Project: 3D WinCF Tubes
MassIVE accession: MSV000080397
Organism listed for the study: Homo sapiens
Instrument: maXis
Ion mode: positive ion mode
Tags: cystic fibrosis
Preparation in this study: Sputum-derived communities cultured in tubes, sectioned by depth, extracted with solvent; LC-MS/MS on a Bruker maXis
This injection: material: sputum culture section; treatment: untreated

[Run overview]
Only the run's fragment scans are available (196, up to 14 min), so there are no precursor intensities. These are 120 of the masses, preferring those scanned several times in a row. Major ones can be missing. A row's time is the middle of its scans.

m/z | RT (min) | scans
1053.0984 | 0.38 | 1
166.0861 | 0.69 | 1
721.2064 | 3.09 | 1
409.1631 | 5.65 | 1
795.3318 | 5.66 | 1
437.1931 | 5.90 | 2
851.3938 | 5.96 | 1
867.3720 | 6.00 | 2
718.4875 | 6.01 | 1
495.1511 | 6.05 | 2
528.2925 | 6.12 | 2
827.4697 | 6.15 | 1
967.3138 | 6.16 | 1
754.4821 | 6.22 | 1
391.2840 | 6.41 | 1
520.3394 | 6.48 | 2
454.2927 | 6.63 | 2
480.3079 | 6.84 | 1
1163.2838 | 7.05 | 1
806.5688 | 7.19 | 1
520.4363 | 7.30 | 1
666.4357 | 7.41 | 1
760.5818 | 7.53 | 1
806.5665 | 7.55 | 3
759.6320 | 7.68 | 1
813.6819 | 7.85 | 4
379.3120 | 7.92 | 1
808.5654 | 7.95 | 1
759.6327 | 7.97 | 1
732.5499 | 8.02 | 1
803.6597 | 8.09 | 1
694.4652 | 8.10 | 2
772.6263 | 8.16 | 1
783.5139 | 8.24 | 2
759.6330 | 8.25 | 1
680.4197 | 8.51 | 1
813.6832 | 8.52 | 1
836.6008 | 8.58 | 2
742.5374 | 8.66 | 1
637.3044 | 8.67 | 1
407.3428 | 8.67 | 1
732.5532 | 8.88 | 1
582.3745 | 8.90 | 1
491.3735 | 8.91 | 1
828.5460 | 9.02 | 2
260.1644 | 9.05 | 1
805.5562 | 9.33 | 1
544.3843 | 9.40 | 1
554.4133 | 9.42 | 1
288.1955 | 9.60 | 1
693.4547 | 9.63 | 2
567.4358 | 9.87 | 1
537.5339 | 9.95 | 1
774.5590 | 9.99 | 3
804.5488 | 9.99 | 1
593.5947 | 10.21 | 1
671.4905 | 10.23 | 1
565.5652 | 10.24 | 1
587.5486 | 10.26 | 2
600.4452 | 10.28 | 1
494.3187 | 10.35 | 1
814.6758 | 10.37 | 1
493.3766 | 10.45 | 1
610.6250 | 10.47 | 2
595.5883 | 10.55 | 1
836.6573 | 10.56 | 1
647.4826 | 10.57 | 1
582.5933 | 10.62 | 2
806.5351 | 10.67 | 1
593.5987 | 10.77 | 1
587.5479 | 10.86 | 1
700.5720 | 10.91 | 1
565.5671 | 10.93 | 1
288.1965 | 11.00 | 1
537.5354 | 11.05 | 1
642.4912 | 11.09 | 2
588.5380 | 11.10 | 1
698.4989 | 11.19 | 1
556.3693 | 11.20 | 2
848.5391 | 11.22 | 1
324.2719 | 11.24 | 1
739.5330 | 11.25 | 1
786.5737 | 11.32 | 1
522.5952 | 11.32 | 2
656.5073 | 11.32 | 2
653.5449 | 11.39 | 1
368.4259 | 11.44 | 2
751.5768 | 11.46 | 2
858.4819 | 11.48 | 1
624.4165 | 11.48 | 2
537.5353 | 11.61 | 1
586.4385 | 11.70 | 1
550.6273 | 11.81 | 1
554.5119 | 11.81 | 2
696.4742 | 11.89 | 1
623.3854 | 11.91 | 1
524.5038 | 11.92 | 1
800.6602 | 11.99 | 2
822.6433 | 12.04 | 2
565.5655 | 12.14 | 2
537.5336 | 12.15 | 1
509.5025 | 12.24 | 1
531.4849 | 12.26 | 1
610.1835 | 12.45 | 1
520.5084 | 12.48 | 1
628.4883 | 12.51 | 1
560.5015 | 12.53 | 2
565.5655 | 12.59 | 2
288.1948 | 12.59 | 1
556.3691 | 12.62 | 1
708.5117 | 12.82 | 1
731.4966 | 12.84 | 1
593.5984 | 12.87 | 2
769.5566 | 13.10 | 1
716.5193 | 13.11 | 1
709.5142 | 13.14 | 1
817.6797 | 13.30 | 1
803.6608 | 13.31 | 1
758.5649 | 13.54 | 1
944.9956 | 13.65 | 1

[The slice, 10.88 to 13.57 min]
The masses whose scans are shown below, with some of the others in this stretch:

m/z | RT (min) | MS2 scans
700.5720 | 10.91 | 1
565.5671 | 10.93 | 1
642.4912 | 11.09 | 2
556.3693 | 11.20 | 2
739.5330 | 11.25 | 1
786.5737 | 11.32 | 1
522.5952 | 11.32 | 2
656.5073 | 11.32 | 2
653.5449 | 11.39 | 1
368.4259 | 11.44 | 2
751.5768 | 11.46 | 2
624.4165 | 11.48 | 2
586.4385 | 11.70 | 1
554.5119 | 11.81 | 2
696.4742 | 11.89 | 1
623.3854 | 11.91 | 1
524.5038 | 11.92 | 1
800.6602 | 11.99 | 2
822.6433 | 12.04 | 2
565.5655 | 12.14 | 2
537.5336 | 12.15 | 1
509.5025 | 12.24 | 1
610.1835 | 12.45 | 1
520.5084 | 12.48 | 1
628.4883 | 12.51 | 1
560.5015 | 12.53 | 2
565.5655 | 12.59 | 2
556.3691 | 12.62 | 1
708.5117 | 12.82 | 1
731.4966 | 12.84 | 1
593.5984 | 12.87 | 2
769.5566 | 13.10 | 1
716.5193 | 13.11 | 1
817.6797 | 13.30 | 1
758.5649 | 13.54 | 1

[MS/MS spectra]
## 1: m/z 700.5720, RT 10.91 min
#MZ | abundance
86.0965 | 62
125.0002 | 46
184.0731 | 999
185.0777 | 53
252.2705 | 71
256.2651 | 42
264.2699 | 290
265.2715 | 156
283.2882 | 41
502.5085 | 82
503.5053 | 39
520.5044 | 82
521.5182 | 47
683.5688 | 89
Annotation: Fragments with one fitting formula: 86.0965 C5H12N+. Candidate ion formulas, none certain: C40H78NO8+ 0.36. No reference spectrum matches. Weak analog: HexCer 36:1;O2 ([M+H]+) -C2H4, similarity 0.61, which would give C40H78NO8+.

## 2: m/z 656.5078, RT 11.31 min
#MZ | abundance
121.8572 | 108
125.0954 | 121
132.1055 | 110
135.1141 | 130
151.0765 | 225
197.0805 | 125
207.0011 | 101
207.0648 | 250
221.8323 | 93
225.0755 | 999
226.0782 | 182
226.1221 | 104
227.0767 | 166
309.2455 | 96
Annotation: Likely formula C37H66O8 ([M+NH4]+, ion C37H70NO8+). A better scan would help confirm this. (p = 0.74).
Fragment ions: m/z 227.0767 C7H15O8+; m/z 226.1221 C15H16NO+; m/z 225.0755 C11H13O5+; m/z 207.0648 C11H11O4+; m/z 197.0805 C10H13O4+; m/z 125.0954 C8H13O+

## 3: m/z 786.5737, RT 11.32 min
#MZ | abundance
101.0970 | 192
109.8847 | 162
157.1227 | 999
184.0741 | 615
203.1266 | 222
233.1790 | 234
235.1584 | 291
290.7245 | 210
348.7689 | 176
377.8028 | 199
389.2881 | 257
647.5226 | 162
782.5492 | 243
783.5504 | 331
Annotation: Fragments with one fitting formula: 157.1227 C9H17O2+, 101.0970 C6H13O+. Formula: undetermined. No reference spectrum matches.

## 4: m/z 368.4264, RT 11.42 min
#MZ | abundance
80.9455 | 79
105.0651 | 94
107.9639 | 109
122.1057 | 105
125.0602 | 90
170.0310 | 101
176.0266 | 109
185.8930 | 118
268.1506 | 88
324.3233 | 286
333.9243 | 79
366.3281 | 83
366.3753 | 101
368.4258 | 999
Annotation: Tentative composition C25H54N+. A better scan would help confirm this.

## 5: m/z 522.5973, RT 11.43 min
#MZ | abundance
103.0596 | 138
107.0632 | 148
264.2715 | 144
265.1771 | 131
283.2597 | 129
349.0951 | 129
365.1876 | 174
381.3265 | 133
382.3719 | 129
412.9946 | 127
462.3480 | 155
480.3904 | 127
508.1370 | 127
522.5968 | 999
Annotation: Tentative composition C36H76N+. Much of the strong signal is not assigned to this ion.

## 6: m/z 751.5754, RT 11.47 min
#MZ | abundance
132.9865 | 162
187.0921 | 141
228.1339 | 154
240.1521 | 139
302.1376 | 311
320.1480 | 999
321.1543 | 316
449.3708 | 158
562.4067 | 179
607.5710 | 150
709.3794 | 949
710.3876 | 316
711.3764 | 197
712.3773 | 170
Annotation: Tentative composition C43H80N2O6P+.

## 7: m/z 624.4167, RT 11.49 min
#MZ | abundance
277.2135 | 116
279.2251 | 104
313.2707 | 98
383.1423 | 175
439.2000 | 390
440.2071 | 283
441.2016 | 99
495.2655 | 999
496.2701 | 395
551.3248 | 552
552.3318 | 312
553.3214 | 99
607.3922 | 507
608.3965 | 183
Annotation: Losses from the precursor: NH3 to 607.3922. Formula: undetermined. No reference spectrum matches.

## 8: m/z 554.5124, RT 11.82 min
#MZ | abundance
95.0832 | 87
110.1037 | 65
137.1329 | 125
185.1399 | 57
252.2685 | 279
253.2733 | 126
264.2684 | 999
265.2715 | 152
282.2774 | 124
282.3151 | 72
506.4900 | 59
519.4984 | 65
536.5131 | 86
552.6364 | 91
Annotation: Probably Cer 34:1;O3, C34H67NO4, as [M+H]+. (p = 0.74).
Fragment ions: m/z 506.4900 C33H64NO2+ (CH4O2 lost); m/z 282.3151 C19H40N+; m/z 282.2774 C18H36NO+; m/z 264.2684 C18H34N+; m/z 252.2685 C17H34N+; m/z 137.1329 C10H17+

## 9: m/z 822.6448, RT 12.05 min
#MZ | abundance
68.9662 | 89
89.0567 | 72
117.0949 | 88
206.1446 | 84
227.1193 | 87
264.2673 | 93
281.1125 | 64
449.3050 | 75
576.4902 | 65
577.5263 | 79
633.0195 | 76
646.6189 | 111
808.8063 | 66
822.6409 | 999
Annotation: Ion formula C46H89NNaO9+; adduct and structure open. Another ion of the same compound would help confirm this.

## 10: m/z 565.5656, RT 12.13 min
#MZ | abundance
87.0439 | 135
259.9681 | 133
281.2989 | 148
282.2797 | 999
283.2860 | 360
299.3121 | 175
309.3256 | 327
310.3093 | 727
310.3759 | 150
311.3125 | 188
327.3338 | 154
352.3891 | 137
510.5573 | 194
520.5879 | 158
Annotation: Tentative composition C36H73N2O2+. A better scan would help confirm this. (p = 0.73).
Possible structures for C36H72N2O2 [M+H]+ (probability): N-[2-(hexadecanoylamino)ethyl]octadecanamide, CCCCCCCCCCCCCCCCCC(=O)NCCNC(=O)CCCCCCCCCCCCCCC, p=0.18; N-[4-(hexadecanoylamino)butyl]hexadecanamide, CCCCCCCCCCCCCCCC(=O)NCCCCNC(=O)CCCCCCCCCCCCCCC, p=0.08; not listed, p=0.74
Fragment ions: m/z 510.5573 C34H72NO+ (C2HNO lost); m/z 327.3338 C20H43N2O+; m/z 310.3093 C20H40NO+; m/z 309.3256 C20H41N2+; m/z 282.2797 C18H36NO+; m/z 87.0439 C4H7O2+

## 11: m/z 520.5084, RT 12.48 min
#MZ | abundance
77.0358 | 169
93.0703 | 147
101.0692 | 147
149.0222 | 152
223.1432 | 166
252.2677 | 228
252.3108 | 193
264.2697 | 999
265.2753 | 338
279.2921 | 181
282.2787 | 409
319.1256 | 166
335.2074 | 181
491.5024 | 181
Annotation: ceramide; Cer 18:1;O2/16:0; C34H67NO3; [M+H-H2O]+.
Fragment ions: m/z 282.2787 C18H36NO+; m/z 264.2697 C18H34N+; m/z 252.2677 C17H34N+; m/z 93.0703 C7H9+

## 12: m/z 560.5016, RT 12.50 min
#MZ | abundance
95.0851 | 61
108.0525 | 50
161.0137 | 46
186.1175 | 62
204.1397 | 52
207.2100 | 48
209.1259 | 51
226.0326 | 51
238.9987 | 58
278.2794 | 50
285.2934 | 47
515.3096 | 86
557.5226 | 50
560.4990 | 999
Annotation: Ion formula C34H67NNaO3+; adduct and structure open. Another ion of the same compound would help confirm this.

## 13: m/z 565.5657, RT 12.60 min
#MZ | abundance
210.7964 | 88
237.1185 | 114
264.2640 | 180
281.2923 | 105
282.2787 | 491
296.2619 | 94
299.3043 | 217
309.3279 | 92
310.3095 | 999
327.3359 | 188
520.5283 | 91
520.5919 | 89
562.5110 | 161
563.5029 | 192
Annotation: Tentative composition C36H73N2O2+. (p = 0.57).
Possible structures for C36H72N2O2 [M+H]+ (probability): N-[2-(hexadecanoylamino)ethyl]octadecanamide, CCCCCCCCCCCCCCCCCC(=O)NCCNC(=O)CCCCCCCCCCCCCCC, p=0.37; N-[4-(hexadecanoylamino)butyl]hexadecanamide, CCCCCCCCCCCCCCCC(=O)NCCCCNC(=O)CCCCCCCCCCCCCCC, p=0.04; not listed, p=0.59
Fragment ions: m/z 327.3359 C20H43N2O+; m/z 310.3095 C20H40NO+; m/z 309.3279 C20H41N2+; m/z 299.3043 C18H39N2O+; m/z 282.2787 C18H36NO+; m/z 281.2923 C18H37N2+

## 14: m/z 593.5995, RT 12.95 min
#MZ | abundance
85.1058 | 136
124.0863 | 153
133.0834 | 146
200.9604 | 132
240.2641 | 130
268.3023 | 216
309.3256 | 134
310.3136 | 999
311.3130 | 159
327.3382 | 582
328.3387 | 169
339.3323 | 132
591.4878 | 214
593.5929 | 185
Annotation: Tentative composition C38H77N2O2+. Much of the strong signal is not assigned to this ion.

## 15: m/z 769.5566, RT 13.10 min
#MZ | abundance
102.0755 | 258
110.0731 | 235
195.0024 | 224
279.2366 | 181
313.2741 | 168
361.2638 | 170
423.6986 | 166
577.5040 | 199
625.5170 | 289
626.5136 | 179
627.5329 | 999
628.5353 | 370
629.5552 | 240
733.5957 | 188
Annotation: Formula: undetermined. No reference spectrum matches.

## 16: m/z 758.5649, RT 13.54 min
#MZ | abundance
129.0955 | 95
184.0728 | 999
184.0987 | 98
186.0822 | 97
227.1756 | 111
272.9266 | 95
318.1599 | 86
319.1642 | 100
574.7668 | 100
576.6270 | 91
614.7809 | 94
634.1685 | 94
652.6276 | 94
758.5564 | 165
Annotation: Fragments are those of a phosphatidylcholine. Mass fits PC 34:2, C42H80NO8P, as [M+H]+. Only the total of carbons and double bonds is known.
Fragment ions: m/z 319.1642 C15H28O5P+; m/z 184.0728 C5H15NO4P+

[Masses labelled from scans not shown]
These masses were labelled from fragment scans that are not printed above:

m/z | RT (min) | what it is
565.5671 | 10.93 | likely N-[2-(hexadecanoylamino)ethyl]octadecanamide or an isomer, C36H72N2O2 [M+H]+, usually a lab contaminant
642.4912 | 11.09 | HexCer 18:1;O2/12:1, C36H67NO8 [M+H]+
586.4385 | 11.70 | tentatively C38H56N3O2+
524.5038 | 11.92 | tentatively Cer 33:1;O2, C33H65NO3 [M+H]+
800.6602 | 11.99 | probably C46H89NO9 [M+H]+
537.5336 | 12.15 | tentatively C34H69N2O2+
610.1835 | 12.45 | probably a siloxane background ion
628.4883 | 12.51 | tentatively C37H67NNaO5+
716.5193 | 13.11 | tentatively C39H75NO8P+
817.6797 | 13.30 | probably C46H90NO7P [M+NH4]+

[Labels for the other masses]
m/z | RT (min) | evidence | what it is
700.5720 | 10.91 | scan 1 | not assigned
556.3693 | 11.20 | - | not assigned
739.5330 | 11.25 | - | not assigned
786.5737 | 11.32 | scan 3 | not assigned
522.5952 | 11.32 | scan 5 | tentatively C36H76N+ (the spectrum may be mixed)
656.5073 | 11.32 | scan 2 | probably C37H66O8 [M+NH4]+
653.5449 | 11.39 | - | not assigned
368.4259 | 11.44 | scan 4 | tentatively C25H54N+
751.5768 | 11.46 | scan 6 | tentatively C43H80N2O6P+
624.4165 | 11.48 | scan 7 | not assigned
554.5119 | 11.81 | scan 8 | likely Cer 34:1;O3, C34H67NO4 [M+H]+
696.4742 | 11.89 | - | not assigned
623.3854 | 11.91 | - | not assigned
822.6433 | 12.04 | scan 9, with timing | probably [M+Na]+ of the molecule that gives 800.6602 (C46H89NO9)
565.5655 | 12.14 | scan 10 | tentatively C36H73N2O2+
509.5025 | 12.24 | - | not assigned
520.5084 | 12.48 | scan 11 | Cer 18:1;O2/16:0, C34H67NO3 [M+H-H2O]+
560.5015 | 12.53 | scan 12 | probably C34H67NNaO3+
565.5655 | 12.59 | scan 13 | tentatively C36H73N2O2+
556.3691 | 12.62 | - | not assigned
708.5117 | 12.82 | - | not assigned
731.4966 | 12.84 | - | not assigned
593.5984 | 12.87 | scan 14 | tentatively C38H77N2O2+ (the spectrum may be mixed)
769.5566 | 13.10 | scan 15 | not assigned
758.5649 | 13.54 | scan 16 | PC 34:2, C42H80NO8P [M+H]+

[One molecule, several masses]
- At 11.99 min, 2 masses probably come from one molecule, C46H89NO9: 800.6602 [M+H]+ and 822.6433 [M+Na]+.